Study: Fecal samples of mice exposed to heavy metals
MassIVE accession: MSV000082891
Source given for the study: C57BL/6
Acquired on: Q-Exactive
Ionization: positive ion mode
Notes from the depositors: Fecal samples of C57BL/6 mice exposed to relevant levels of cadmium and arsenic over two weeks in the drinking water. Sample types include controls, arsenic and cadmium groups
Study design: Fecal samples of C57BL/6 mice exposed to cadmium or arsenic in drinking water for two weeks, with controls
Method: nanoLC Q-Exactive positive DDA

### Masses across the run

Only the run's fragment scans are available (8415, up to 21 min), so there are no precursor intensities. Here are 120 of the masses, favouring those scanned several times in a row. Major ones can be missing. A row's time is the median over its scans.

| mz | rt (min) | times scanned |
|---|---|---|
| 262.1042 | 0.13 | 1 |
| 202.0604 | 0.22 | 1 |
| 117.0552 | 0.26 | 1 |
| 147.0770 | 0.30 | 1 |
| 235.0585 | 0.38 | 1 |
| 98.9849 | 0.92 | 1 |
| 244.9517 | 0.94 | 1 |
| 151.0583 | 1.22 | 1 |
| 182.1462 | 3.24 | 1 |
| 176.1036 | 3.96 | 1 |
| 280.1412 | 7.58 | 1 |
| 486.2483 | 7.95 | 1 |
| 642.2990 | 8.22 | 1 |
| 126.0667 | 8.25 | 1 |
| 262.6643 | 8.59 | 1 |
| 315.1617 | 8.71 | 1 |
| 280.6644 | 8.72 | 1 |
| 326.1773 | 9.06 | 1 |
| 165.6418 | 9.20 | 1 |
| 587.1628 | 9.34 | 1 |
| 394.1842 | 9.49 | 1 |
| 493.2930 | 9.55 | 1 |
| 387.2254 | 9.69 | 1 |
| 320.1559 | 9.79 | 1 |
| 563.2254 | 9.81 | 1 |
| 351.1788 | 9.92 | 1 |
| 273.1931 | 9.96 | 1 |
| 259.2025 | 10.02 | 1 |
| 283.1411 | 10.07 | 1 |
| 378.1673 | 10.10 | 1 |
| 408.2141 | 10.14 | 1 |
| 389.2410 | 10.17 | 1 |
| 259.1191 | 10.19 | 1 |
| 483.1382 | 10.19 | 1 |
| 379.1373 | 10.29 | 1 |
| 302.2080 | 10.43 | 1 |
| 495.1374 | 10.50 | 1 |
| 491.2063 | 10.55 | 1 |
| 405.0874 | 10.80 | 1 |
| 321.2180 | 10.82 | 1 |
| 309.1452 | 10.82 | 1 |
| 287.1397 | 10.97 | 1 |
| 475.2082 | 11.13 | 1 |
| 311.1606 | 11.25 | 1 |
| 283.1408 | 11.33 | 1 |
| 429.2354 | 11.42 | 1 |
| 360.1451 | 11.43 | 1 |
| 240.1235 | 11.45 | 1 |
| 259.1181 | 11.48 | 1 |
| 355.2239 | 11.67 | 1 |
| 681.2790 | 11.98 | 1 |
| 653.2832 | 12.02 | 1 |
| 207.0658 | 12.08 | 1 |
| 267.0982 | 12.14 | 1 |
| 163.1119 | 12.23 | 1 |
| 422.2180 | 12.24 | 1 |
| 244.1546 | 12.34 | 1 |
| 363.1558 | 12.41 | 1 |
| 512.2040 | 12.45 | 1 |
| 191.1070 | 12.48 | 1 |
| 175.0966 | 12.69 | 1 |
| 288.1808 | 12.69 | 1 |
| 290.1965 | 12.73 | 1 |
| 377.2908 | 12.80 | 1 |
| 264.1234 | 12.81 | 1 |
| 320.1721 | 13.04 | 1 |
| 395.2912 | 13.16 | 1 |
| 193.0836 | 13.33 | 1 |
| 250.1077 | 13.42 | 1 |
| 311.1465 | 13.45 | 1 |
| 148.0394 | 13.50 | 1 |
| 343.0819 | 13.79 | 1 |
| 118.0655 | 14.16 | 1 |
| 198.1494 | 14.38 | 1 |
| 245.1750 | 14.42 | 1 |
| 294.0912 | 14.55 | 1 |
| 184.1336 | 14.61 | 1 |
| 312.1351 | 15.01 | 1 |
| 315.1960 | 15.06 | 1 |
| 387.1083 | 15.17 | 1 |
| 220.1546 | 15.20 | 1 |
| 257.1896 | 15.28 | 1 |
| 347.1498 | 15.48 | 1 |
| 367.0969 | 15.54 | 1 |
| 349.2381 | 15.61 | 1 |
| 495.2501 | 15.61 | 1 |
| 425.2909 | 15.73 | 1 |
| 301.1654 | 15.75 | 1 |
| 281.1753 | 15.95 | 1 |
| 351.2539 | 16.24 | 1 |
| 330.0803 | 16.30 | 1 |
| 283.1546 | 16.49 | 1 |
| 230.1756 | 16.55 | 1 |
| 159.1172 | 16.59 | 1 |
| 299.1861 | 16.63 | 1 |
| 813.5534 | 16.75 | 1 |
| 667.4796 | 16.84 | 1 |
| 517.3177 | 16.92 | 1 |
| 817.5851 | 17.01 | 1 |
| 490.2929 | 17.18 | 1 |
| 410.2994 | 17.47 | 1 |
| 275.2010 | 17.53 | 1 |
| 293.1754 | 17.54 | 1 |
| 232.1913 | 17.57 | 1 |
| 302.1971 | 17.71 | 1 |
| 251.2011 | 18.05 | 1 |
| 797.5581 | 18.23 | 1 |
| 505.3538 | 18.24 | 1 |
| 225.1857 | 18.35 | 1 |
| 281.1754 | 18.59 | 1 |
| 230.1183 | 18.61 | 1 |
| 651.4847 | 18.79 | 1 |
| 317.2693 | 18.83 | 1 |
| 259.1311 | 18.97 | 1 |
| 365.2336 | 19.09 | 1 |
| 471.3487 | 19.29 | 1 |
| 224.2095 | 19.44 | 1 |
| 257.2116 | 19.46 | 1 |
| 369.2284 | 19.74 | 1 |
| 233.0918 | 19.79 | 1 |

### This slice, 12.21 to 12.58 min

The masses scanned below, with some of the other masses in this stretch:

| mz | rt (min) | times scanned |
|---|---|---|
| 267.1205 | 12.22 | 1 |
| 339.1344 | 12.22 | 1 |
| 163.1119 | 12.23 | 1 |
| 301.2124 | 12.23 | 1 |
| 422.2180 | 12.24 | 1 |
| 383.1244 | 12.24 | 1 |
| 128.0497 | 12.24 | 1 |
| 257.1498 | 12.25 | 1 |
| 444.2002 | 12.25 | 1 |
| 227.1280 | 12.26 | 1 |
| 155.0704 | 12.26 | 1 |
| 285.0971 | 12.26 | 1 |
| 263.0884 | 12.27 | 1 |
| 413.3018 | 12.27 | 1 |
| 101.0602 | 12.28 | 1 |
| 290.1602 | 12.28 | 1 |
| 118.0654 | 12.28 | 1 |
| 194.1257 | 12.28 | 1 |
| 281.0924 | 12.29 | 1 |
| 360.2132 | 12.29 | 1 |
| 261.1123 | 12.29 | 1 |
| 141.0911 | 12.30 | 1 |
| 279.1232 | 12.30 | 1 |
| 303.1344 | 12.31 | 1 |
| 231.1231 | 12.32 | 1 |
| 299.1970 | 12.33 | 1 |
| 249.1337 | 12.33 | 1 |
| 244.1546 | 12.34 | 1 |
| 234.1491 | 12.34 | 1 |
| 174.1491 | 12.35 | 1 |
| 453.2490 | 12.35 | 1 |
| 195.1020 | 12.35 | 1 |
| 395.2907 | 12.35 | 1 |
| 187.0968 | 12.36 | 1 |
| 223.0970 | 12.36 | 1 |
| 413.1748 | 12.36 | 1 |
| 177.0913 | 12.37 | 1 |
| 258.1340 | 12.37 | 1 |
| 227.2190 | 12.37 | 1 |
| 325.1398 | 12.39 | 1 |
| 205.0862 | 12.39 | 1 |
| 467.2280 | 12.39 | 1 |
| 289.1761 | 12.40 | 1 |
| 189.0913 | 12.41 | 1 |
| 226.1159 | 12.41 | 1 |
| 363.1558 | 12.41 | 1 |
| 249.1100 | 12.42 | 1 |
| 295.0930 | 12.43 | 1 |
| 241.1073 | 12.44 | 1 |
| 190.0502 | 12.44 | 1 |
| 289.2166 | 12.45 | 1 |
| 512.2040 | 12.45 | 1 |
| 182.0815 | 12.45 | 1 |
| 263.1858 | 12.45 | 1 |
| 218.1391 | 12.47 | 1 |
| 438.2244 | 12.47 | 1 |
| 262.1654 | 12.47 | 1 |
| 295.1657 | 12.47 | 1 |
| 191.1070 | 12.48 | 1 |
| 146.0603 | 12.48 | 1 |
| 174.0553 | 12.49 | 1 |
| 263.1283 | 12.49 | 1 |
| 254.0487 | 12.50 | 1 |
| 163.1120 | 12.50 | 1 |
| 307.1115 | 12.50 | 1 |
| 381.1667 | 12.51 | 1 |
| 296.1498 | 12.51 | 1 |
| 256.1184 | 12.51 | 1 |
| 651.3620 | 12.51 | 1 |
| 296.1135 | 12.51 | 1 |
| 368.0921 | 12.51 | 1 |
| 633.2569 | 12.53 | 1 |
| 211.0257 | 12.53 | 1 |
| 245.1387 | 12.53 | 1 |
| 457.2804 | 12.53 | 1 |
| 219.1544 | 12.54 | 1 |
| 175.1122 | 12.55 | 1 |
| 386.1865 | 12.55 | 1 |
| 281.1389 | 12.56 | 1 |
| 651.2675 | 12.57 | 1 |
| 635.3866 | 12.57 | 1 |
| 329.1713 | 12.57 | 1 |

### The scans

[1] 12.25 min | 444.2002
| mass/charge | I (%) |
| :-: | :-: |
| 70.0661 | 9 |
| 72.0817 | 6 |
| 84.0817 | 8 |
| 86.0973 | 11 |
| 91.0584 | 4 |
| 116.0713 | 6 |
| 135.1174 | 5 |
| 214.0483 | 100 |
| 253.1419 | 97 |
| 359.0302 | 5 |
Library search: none. Candidate ion formulas, none certain: C22H31NNaO7+ 0.19. Low-mass fragments fit 135.1174 C10H15+, 116.0713 C5H10NO2+, 86.0973 C5H12N+, 84.0817 C5H10N+, 72.0817 C4H10N+, 70.0661 C4H8N+.

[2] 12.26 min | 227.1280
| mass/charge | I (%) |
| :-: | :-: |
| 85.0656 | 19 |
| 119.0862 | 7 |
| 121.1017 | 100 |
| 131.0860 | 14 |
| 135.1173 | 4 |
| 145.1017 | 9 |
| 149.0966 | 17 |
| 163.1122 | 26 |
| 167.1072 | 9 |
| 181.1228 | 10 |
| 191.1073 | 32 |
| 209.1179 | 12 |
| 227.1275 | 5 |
Level 3: related to the [M+H]+ ion of 2-Methyl-3-methoxy-4-phenylbutyric acid, COC(Cc1ccccc1)C(C)C(=O)O, with +H2O (+18.0106 Da). 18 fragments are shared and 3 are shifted. That gives C12H19O4+. Reads as water added: a hydrated form, or a less dehydrated ion of the same compound. The link is tentative.
Assigned peaks: 227.1275 = C12H19O4+ precursor | 209.1179 = C12H17O3+ (loss of H2O) | 191.1073 = C12H15O2+ (loss of 2 H2O) | 181.1228 = C11H17O2+ (loss of CH2O2) | 167.1072 = C10H15O2+ (loss of C2H4O2) | 163.1122 = C11H15O+ (loss of CH2O2 + H2O) | 149.0966 = C10H13O+ (loss of C2H6O3) | 145.1017 = C11H13+ | 135.1173 = C10H15+ (loss of C2H4O4) | 131.0860 = C10H11+ | 121.1017 = C9H13+ | 119.0862 = C9H11+ | 85.0656 = C5H9O+

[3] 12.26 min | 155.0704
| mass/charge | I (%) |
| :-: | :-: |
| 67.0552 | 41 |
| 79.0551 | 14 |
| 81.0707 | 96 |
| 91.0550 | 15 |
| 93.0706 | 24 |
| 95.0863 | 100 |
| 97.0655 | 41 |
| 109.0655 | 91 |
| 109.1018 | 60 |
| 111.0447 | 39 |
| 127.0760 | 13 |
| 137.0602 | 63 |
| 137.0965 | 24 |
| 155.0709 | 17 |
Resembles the [M+H]+ spectrum of 2-(hydroxymethyl)benzoic acid (O=C(O)c1ccccc1CO, m/z 153.0546); the precursor differs by +H2. 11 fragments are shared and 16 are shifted. Formula C8H10O3, [M+H]+. Probably two more hydrogens (a reduced form); the site is not known. The formula is firmer than the structure.
Assigned peaks: 155.0709 = C8H11O3+ precursor | 137.0602 = C8H9O2+ (loss of H2O) | 127.0760 = C7H11O2+ (loss of CO) | 111.0447 = C6H7O2+ (loss of C2H4O) | 109.0655 = C7H9O+ (loss of CH2O2) | 97.0655 = C6H9O+ (loss of C2H2O2) | 93.0706 = C7H9+ (loss of CH2O3) | 91.0550 = C7H7+ (loss of CH2O2 + H2O) | 81.0707 = C6H9+ (loss of C2H2O3) | 79.0551 = C6H7+ (loss of C2H4O3) | 67.0552 = C5H7+ (loss of C3H4O3)

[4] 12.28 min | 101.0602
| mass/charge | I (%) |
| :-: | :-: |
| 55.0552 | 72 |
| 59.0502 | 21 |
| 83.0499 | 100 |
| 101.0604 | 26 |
C5H9O2+; most likely C5H8O2 as [M+H]+. No structure assigned. Confidence 1.00. Likely class: Lactones.
Ranked candidates for C5H8O2 [M+H]+: 0.27 Gamma-Valerolactone, CC1CCC(=O)O1 | 0.04 4-ethyloxetan-2-one, CCC1CC(=O)O1 | 0.04 5-valerolactone, O=C1CCCCO1 | 0.04 pent-2-enoic acid, CCC=CC(=O)O | 0.61 none of these
Assigned peaks: 101.0604 = C5H9O2+ precursor | 83.0499 = C5H7O+ (loss of H2O) | 59.0502 = C3H7O+ (loss of C2H2O) | 55.0552 = C4H7+ (loss of CH2O2)

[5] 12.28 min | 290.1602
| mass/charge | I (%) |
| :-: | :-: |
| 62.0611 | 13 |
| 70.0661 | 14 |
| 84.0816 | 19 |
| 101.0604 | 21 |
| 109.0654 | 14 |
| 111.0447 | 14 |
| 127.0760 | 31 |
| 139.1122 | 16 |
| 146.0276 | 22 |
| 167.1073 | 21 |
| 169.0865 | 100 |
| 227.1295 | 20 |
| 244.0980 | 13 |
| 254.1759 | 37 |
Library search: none. No confident formula. Low-mass fragments fit 139.1122 C9H15O+, 127.0760 C7H11O2+, 111.0447 C6H7O2+, 109.0654 C7H9O+, 101.0604 C5H9O2+, 84.0816 C5H10N+, 70.0661 C4H8N+, 62.0611 C2H8NO+. Possible markers: 84.0816 (lysine or pipecolate immonium).

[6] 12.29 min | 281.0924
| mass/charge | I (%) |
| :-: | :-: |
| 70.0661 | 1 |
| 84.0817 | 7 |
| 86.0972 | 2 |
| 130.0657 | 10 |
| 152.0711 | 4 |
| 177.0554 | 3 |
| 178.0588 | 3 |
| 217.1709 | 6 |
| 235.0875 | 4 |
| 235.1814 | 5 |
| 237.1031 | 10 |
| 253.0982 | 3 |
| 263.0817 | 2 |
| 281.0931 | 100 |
Best formula C16H12N2O3 as [M+H]+; not identified further.
Assigned peaks: 281.0931 = C16H13N2O3+ precursor | 253.0982 = C15H13N2O2+ (loss of CO) | 237.1031 = C15H13N2O+ (loss of CO2) | 235.0875 = C15H11N2O+ (loss of CH2O2) | 177.0554 = C10H9O3+ | 130.0657 = C9H8N+

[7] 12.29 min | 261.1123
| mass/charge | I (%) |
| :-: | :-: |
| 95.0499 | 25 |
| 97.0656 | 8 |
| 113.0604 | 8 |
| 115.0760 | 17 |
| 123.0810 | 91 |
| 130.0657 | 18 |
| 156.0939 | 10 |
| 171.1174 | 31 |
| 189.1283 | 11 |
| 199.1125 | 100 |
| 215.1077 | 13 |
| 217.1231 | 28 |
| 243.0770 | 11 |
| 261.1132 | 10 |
Best ion formula, uncertain: C15H17O4+. This scan alone may not settle the call. Confidence 0.73.
Assigned peaks: 261.1132 = C15H17O4+ precursor | 217.1231 = C14H17O2+ (loss of CO2) | 215.1077 = C14H15O2+ (loss of CH2O2) | 199.1125 = C14H15O+ (loss of CH2O3) | 189.1283 = C13H17O+ (loss of C2O3) | 171.1174 = C13H15+ (loss of C2H2O4) | 123.0810 = C8H11O+ | 115.0760 = C6H11O2+ | 113.0604 = C6H9O2+ | 97.0656 = C6H9O+ | 95.0499 = C6H7O+

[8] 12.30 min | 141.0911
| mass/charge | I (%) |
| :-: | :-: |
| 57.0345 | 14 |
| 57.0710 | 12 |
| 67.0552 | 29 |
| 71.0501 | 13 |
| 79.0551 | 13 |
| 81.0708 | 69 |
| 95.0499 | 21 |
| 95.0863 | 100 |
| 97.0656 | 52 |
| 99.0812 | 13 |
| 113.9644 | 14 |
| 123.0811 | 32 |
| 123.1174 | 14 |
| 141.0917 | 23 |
Composition C8H13O2+; not identified further. Confidence 1.00.
Assigned peaks: 141.0917 = C8H13O2+ precursor | 123.0811 = C8H11O+ (loss of H2O) | 99.0812 = C6H11O+ (loss of C2H2O) | 97.0656 = C6H9O+ (loss of C2H4O) | 95.0863 = C7H11+ (loss of CH2O2) | 95.0499 = C6H7O+ (loss of C2H6O) | 81.0708 = C6H9+ (loss of C2H4O2) | 79.0551 = C6H7+ (loss of C2H6O2) | 71.0501 = C4H7O+ (loss of C4H6O) | 67.0552 = C5H7+ (loss of C3H6O2) | 57.0710 = C4H9+ (loss of C4H4O2) | 57.0345 = C3H5O+ (loss of C5H8O)

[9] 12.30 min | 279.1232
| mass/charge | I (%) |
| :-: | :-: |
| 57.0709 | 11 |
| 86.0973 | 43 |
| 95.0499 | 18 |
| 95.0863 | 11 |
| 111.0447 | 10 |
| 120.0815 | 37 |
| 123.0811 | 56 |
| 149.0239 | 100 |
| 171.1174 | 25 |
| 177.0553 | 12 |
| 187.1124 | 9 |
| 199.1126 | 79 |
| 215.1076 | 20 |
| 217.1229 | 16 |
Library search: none. No confident formula. Precursor loses CH2O2 + H2O to 215.1076. Low-mass fragments fit 171.1174 C13H15+, 123.0811 C8H11O+, 120.0815 C8H10N+, 111.0447 C6H7O2+, 95.0863 C7H11+, 95.0499 C6H7O+, 86.0973 C5H12N+. Possible markers: 120.0815 (phenylalanine immonium), 86.0973 (leucine or isoleucine immonium).

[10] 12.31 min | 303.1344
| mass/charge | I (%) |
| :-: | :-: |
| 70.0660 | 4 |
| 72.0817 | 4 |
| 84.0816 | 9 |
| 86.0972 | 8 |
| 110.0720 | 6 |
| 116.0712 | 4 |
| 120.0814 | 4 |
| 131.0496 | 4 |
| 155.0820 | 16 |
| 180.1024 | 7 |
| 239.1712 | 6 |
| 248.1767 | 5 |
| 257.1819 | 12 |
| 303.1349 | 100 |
Best ion formula, uncertain: C16H19N2O4+. Confidence 0.59.
Assigned peaks: 303.1349 = C16H19N2O4+ precursor | 180.1024 = C10H14NO2+ | 155.0820 = C7H11N2O2+ | 131.0496 = C9H7O+ | 120.0814 = C8H10N+ | 116.0712 = C5H10NO2+ | 86.0972 = C5H12N+ | 84.0816 = C5H10N+ | 72.0817 = C4H10N+ | 70.0660 = C4H8N+

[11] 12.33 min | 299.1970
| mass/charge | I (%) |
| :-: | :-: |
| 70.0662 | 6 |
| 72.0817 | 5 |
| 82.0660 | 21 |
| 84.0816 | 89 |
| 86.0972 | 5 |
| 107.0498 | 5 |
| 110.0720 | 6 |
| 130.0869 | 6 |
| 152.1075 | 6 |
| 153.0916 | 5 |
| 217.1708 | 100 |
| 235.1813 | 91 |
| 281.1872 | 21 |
C15H27N2O4+; most likely C15H26N2O4 as [M+H]+. No structure assigned. Confidence 0.88. Likely class: Carboxylic acids and derivatives. This scan alone may not settle the call.
Assigned peaks: 281.1872 = C15H25N2O3+ (loss of H2O) | 235.1813 = C14H23N2O+ (loss of CH2O2 + H2O) | 217.1708 = C14H21N2+ | 153.0916 = C9H13O2+ | 152.1075 = C9H14NO+ | 130.0869 = C6H12NO2+ | 107.0498 = C7H7O+ | 86.0972 = C5H12N+ | 84.0816 = C5H10N+ | 82.0660 = C5H8N+ | 72.0817 = C4H10N+ | 70.0662 = C4H8N+

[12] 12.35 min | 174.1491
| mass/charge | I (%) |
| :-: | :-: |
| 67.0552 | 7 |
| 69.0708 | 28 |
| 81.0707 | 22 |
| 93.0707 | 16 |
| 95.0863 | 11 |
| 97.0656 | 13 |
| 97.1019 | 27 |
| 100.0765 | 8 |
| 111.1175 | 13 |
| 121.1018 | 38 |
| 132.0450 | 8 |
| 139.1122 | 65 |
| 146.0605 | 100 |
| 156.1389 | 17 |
Best ion formula, uncertain: C9H20NO2+. Confidence 0.89.
Ranked candidates: 0.07 -Nonanolactone, CCCCCC1CCC(=O)O1 as [M+NH4]+ | 0.07 3-hydroxynonanamide, CCCCCCC(O)CC(N)=O as [M+H]+ | 0.04 4-hexyloxetan-2-one, CCCCCCC1CC(=O)O1 as [M+NH4]+ | 0.82 none of these
Assigned peaks: 156.1389 = C9H18NO+ (loss of H2O) | 139.1122 = C9H15O+ (loss of H2O + NH3) | 121.1018 = C9H13+ (loss of 2 H2O + NH3) | 111.1175 = C8H15+ (loss of CH5NO2) | 97.1019 = C7H13+ (loss of C2H7NO2) | 97.0656 = C6H9O+ | 95.0863 = C7H11+ | 93.0707 = C7H9+ | 81.0707 = C6H9+ | 69.0708 = C5H9+ | 67.0552 = C5H7+

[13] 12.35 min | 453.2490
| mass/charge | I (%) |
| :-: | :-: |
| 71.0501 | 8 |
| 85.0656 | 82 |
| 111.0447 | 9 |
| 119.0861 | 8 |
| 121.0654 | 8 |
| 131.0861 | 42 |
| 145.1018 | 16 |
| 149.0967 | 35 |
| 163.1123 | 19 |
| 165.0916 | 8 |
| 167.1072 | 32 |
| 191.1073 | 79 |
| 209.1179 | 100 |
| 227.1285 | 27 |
Best ion formula, uncertain: C24H37O8+. Confidence 0.81.
Assigned peaks: 227.1285 = C12H19O4+ | 209.1179 = C12H17O3+ | 191.1073 = C12H15O2+ | 167.1072 = C10H15O2+ | 165.0916 = C10H13O2+ | 163.1123 = C11H15O+ | 149.0967 = C10H13O+ | 145.1018 = C11H13+ | 131.0861 = C10H11+ | 121.0654 = C8H9O+ | 119.0861 = C9H11+ | 111.0447 = C6H7O2+ | 85.0656 = C5H9O+ | 71.0501 = C4H7O+

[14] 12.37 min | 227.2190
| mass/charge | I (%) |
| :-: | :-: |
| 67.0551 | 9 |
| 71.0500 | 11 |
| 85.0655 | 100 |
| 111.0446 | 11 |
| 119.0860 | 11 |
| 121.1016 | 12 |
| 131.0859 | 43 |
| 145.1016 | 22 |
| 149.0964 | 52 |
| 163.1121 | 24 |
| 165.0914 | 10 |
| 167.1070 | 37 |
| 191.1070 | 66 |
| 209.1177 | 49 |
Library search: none. No confident formula.

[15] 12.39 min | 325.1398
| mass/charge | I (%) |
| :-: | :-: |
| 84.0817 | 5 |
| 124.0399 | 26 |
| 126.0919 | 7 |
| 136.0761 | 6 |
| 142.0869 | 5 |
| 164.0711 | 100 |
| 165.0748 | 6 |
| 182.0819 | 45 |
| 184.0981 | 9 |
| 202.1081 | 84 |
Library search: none. Candidate ion formulas, none certain: C15H21N2O6+ 0.53. If right, neutral C15H20N2O6, [M+H]+. Assuming C15H21N2O6+: assigned ions: 202.1081 C9H16NO4+, 184.0981 C9H14NO3+, 182.0819 C9H12NO3+, 164.0711 C9H10NO2+, 142.0869 C7H12NO2+, 136.0761 C8H10NO+, 126.0919 C7H12NO+, 124.0399 C6H6NO2+, 84.0817 C5H10N+.

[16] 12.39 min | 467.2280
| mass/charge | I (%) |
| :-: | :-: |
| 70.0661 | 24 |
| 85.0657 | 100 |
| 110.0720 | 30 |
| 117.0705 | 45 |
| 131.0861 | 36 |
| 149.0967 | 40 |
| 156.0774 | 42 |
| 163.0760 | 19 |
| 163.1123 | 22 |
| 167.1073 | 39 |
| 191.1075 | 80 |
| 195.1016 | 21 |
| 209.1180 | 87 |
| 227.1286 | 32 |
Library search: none. No confident formula. Low-mass fragments fit 156.0774 C6H10N3O2+, 149.0967 C10H13O+, 131.0861 C10H11+, 117.0705 C9H9+, 110.0720 C5H8N3+, 85.0657 C5H9O+, 70.0661 C4H8N+. Possible markers: 110.0720 (histidine immonium), 70.0661 (proline immonium).

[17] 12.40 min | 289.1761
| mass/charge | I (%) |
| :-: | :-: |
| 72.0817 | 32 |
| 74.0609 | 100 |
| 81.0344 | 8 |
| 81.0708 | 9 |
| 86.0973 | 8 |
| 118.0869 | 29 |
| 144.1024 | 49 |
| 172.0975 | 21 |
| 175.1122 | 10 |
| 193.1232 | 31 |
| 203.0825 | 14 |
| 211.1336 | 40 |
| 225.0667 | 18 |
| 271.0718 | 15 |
Best ion formula, uncertain: C13H25N2O5+. Confidence 0.68. Likely class: Carboxylic acids and derivatives.
Assigned peaks: 211.1336 = C12H19O3+ (loss of CH6N2O2) | 193.1232 = C12H17O2+ | 175.1122 = C12H15O+ | 172.0975 = C8H14NO3+ | 144.1024 = C7H14NO2+ | 118.0869 = C5H12NO2+ | 86.0973 = C5H12N+ | 81.0708 = C6H9+ | 81.0344 = C5H5O+ | 74.0609 = C3H8NO+ | 72.0817 = C4H10N+

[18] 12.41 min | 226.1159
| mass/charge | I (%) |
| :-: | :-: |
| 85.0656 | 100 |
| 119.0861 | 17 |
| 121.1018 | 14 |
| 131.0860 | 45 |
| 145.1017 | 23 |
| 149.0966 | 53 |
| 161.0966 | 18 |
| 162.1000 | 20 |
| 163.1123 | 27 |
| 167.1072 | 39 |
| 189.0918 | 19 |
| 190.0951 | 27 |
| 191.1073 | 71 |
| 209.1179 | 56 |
Composition C12H17O4+; not identified further. The selected precursor is its M+1 isotope peak. Confidence 0.96.

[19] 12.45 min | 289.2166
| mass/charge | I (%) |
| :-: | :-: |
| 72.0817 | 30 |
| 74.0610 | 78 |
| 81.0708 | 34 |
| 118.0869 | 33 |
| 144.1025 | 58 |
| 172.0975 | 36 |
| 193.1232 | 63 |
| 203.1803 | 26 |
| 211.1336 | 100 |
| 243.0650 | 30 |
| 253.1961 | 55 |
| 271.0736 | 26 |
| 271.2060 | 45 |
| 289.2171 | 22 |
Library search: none. No confident formula. Precursor loses H2O to 271.2060, 2 H2O to 253.1961. Low-mass fragments fit 81.0708 C6H9+, 74.0610 C3H8NO+, 72.0817 C4H10N+.

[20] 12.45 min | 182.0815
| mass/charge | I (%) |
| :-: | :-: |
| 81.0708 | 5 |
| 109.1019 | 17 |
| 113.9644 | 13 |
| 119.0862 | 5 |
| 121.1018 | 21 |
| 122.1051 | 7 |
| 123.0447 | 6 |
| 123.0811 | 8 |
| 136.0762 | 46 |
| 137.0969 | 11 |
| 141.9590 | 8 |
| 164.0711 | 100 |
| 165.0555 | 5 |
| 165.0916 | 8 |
C9H12NO3+; most likely C9H11NO3 as [M+H]+. No structure assigned. Confidence 0.86.
Assigned peaks: 165.0555 = C9H9O3+ (loss of NH3) | 164.0711 = C9H10NO2+ (loss of H2O) | 136.0762 = C8H10NO+ (loss of CH2O2) | 123.0811 = C8H11O+ (loss of CHNO2) | 123.0447 = C7H7O2+ (loss of C2H5NO) | 81.0708 = C6H9+

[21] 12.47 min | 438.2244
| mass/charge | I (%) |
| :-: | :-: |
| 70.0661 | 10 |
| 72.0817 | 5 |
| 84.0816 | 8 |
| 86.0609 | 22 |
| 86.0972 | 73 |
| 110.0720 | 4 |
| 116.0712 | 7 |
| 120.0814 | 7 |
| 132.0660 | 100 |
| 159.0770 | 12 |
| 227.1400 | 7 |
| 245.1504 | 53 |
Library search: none. Candidate ion formulas, none certain: C21H32N3O7+ 0.51. If right, neutral C21H31N3O7, [M+H]+. Assuming C21H32N3O7+: fragment formulas: 245.1504 C11H21N2O4+, 227.1400 C11H19N2O3+, 159.0770 C6H11N2O3+, 132.0660 C5H10NO3+, 120.0814 C8H10N+, 116.0712 C5H10NO2+, 110.0720 C5H8N3+, 86.0972 C5H12N+, 86.0609 C4H8NO+, 84.0816 C5H10N+, 72.0817 C4H10N+, 70.0661 C4H8N+.

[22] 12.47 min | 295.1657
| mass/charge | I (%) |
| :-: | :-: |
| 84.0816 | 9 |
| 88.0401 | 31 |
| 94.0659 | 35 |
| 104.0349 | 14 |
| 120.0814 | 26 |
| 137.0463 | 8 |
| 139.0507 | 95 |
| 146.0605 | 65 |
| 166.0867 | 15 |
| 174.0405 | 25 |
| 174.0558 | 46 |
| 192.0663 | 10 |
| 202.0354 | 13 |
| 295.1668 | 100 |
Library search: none. Candidate ion formulas, none certain: C15H23N2O4+ 0.39. Low-mass fragments fit 139.0507 C6H7N2O2+, 120.0814 C8H10N+, 104.0349 C3H6NO3+, 94.0659 C6H8N+, 88.0401 C3H6NO2+, 84.0816 C5H10N+. Possible markers: 120.0814 (phenylalanine immonium).

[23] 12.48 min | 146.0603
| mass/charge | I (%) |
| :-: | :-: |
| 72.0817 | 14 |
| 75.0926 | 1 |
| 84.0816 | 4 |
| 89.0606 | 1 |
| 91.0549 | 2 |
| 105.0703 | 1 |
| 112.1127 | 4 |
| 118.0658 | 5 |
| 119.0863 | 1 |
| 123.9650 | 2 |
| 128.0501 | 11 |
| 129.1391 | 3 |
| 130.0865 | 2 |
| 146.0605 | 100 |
Best ion formula, uncertain: C9H8NO+.

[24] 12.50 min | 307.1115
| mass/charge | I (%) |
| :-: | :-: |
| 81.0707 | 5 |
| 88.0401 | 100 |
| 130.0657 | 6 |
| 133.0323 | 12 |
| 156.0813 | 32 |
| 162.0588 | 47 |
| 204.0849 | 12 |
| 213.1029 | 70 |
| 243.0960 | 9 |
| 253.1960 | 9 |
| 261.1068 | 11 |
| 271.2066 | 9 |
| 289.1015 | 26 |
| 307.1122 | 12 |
Best ion formula, uncertain: C15H19N2O3S+. Confidence 0.56.
Assigned peaks: 307.1122 = C15H19N2O3S+ precursor | 289.1015 = C15H17N2O2S+ (loss of H2O) | 261.1068 = C14H17N2OS+ (loss of CH2O2) | 243.0960 = C14H15N2S+ (loss of CH2O2 + H2O) | 213.1029 = C13H13N2O+ (loss of C2H6O2S) | 204.0849 = C12H14NS+ | 162.0588 = C6H12NO2S+ | 156.0813 = C11H10N+ | 133.0323 = C5H9O2S+ | 130.0657 = C9H8N+ | 88.0401 = C3H6NO2+ | 81.0707 = C6H9+

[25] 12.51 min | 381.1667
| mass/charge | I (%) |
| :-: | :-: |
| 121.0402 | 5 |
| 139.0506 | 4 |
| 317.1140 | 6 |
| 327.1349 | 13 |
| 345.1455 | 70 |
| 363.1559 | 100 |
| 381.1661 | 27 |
Level 4: C18H24N2O7 | [M+H]+.
Assigned peaks: 381.1661 = C18H25N2O7+ precursor | 363.1559 = C18H23N2O6+ (loss of H2O) | 345.1455 = C18H21N2O5+ (loss of 2 H2O) | 327.1349 = C18H19N2O4+ (loss of 3 H2O) | 317.1140 = C16H17N2O5+ | 139.0506 = C6H7N2O2+ | 121.0402 = C6H5N2O+

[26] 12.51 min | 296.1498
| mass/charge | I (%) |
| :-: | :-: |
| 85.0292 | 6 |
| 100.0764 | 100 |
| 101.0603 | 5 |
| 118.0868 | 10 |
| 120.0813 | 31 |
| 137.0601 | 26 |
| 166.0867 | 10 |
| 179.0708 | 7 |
Best ion formula, uncertain: C15H22NO5+. Confidence 0.81.
Assigned peaks: 179.0708 = C10H11O3+ | 166.0867 = C9H12NO2+ | 137.0601 = C8H9O2+ | 120.0813 = C8H10N+ | 118.0868 = C5H12NO2+ | 101.0603 = C5H9O2+ | 100.0764 = C5H10NO+ | 85.0292 = C4H5O2+

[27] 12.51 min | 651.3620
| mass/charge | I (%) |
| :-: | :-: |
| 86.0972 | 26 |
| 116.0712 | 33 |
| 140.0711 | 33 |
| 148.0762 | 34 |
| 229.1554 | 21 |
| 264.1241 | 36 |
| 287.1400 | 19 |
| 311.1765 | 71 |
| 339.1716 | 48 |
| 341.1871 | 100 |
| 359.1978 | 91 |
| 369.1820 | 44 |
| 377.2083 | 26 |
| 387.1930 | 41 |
Best ion formula, uncertain: C32H51N4O10+. Confidence 0.64.
Assigned peaks: 387.1930 = C21H27N2O5+ | 377.2083 = C20H29N2O5+ | 369.1820 = C21H25N2O4+ | 359.1978 = C20H27N2O4+ | 341.1871 = C20H25N2O3+ | 339.1716 = C20H23N2O3+ | 311.1765 = C19H23N2O2+ | 287.1400 = C16H19N2O3+ | 264.1241 = C14H18NO4+ | 229.1554 = C11H21N2O3+ | 148.0762 = C9H10NO+ | 140.0711 = C7H10NO2+ | 116.0712 = C5H10NO2+ | 86.0972 = C5H12N+

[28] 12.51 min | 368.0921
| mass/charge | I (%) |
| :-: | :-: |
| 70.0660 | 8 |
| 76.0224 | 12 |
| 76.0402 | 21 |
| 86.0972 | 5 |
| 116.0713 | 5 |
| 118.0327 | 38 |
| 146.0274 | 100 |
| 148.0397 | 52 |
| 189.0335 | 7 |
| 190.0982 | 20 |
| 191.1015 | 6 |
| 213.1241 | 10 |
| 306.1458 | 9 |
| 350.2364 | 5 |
C15H18N3O6S+; most likely C15H17N3O6S as [M+H]+. No structure assigned. Confidence 0.70.
Ranked candidates for C15H17N3O6S [M+H]+: 0.12 CC(=O)NC(CSC(=O)c1ccccc1NC=O)C(=O)NCC(=O)O (in silico) | 0.88 none of these
Assigned peaks: 190.0982 = C10H12N3O+ | 189.0335 = C6H9N2O3S+ | 148.0397 = C8H6NO2+ | 146.0274 = C5H8NO2S+ | 118.0327 = C4H8NOS+ | 116.0713 = C5H10NO2+ | 86.0972 = C5H12N+ | 76.0402 = C2H6NO2+ | 76.0224 = C2H6NS+ | 70.0660 = C4H8N+

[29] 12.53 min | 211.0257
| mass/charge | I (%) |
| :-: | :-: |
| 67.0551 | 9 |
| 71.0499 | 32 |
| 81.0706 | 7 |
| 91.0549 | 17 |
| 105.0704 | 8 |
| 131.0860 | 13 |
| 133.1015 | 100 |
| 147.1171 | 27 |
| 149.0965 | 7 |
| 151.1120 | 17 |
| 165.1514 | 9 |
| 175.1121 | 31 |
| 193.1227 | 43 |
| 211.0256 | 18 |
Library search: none. No confident formula. Low-mass fragments fit 91.0549 C7H7+, 71.0499 C4H7O+, 67.0551 C5H7+. Possible markers: 91.0549 (benzyl or tropylium).

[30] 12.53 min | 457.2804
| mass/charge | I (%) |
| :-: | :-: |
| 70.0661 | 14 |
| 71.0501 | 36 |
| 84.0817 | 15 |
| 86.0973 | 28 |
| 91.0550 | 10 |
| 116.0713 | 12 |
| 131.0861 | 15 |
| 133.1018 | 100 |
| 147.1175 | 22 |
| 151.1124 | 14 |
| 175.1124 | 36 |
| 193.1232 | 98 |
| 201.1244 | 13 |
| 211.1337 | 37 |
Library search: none. No confident formula. Low-mass fragments fit 151.1124 C10H15O+, 147.1175 C11H15+, 133.1018 C10H13+, 131.0861 C10H11+, 116.0713 C5H10NO2+, 91.0550 C7H7+, 86.0973 C5H12N+, 84.0817 C5H10N+, 71.0501 C4H7O+, 70.0661 C4H8N+. Possible markers: 86.0973 (leucine or isoleucine immonium), 84.0817 (lysine or pipecolate immonium).

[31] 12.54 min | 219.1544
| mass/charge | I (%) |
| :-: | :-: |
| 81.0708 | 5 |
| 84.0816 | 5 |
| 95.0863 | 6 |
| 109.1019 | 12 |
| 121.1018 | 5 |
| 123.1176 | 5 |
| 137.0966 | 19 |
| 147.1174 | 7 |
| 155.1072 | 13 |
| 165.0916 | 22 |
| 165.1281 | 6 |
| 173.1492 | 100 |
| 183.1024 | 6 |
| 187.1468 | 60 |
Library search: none. No confident formula. Precursor loses CH2O2 to 173.1492. Low-mass fragments fit 84.0816 C5H10N+.

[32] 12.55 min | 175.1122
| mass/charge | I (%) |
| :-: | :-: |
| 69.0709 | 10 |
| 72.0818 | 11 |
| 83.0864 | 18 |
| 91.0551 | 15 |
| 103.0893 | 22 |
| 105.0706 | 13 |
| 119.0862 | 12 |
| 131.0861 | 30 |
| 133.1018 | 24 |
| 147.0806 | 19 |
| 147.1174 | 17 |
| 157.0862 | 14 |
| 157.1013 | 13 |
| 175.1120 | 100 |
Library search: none. No confident formula. Precursor loses H2O to 157.1013, CO to 147.1174, C2H4 to 147.0806, C2H2O to 133.1018. Low-mass fragments fit 147.1174 C11H15+, 133.1018 C10H13+, 131.0861 C10H11+, 119.0862 C9H11+, 105.0706 C8H9+, 91.0551 C7H7+, 83.0864 C6H11+, 69.0709 C5H9+. Possible markers: 91.0551 (benzyl or tropylium).

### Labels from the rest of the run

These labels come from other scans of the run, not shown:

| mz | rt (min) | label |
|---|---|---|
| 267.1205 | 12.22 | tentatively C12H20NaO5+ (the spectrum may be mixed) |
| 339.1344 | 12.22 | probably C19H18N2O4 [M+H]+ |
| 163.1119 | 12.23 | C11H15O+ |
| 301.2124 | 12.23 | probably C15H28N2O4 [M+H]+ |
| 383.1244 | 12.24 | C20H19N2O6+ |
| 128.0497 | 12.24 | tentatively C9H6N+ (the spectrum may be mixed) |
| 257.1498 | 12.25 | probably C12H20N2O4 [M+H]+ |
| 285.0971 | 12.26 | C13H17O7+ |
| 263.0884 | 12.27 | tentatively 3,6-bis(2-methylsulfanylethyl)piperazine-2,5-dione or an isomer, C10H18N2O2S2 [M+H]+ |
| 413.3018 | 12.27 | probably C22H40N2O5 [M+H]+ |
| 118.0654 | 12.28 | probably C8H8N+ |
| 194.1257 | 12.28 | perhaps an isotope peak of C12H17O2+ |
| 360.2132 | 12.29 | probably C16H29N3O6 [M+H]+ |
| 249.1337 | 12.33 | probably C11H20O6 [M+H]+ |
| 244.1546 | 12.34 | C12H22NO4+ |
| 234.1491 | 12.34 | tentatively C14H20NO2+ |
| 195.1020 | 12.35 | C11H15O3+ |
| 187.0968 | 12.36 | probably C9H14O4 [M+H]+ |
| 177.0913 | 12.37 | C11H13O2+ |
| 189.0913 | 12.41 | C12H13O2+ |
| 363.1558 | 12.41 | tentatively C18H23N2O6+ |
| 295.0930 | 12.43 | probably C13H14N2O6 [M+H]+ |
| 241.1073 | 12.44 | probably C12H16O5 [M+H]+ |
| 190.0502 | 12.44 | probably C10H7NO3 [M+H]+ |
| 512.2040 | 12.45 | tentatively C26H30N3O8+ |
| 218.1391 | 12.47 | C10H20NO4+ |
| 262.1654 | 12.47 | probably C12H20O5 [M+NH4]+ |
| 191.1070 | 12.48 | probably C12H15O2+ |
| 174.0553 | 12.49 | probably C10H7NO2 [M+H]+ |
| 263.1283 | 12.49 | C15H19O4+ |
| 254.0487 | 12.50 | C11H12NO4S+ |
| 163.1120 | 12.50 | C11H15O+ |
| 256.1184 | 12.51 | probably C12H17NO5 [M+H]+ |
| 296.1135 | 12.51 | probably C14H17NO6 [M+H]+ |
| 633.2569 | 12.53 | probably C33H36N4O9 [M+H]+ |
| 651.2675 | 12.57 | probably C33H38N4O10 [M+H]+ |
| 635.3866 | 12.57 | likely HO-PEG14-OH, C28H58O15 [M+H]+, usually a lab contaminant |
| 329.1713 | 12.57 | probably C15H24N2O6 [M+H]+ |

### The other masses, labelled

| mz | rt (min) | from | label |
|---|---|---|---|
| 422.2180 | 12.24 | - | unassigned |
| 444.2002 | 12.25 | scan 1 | unassigned |
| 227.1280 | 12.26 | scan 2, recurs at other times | C12H19O4+ (perhaps background, or a peak's tail) |
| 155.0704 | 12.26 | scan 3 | probably C8H10O3 [M+H]+ |
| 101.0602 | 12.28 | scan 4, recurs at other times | probably C5H8O2 [M+H]+ (perhaps background, or a peak's tail) |
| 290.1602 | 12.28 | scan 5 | unassigned |
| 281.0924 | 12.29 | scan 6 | probably C16H12N2O3 [M+H]+ |
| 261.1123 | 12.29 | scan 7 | tentatively C15H17O4+ |
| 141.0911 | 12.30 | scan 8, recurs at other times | C8H13O2+ (perhaps background, or a peak's tail) |
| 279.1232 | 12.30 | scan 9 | unassigned |
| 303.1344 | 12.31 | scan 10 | tentatively C16H19N2O4+ |
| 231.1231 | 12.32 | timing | probably [M+H-H2O]+ of the molecule that gives 249.1337 (C11H20O6) |
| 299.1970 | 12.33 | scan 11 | probably C15H26N2O4 [M+H]+ |
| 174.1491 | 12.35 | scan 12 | tentatively C9H20NO2+ |
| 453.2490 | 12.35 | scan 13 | tentatively C24H37O8+ |
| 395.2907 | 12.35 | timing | probably [M+H-H2O]+ of the molecule that gives 413.3018 (C22H40N2O5) |
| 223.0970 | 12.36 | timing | probably [M+H-H2O]+ of the molecule that gives 241.1073 (C12H16O5) |
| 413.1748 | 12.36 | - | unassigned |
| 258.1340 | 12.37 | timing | probably [M+NH4]+ of the molecule that gives 241.1073 (C12H16O5) |
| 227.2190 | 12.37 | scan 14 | unassigned |
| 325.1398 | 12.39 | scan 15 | unassigned |
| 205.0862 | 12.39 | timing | probably [M+H-2H2O]+ of the molecule that gives 241.1073 (C12H16O5) |
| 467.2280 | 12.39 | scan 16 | unassigned |
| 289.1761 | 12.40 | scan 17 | tentatively C13H25N2O5+ |
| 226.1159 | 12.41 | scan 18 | perhaps an isotope peak of C12H17O4+ |
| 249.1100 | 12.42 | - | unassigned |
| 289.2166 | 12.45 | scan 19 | unassigned |
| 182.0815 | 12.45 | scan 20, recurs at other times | probably C9H11NO3 [M+H]+ (perhaps background, or a peak's tail) |
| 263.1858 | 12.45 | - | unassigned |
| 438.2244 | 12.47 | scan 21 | unassigned |
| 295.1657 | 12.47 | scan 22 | unassigned |
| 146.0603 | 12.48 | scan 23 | tentatively C9H8NO+ |
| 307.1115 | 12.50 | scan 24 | tentatively C15H19N2O3S+ |
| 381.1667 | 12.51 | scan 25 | probably C18H24N2O7 [M+H]+ |
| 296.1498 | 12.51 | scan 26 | tentatively C15H22NO5+ |
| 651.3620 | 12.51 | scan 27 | tentatively C32H51N4O10+ |
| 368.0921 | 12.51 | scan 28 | probably C15H17N3O6S [M+H]+ |
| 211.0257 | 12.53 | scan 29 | unassigned |
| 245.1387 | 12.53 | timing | probably [M+H]+ of the molecule that gives 262.1654 (C12H20O5) |
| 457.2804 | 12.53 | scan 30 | unassigned |
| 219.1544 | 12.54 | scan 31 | unassigned |
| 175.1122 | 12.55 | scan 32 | unassigned |
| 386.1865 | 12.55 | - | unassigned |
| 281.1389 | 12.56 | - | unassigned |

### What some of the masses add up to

- At 12.27 min, 2 masses probably come from one molecule, C22H40N2O5: 413.3018 [M+H]+ and 395.2907 [M+H-H2O]+.
- At 12.33 min, 2 masses probably come from one molecule, C11H20O6: 249.1337 [M+H]+ and 231.1231 [M+H-H2O]+.
- At 12.44 min, 4 masses probably come from one molecule, C12H16O5: 241.1073 [M+H]+, 258.1340 [M+NH4]+, 223.0970 [M+H-H2O]+ and 205.0862 [M+H-2H2O]+.
- At 12.47 min, 2 masses probably come from one molecule, C12H20O5: 262.1654 [M+NH4]+ and 245.1387 [M+H]+.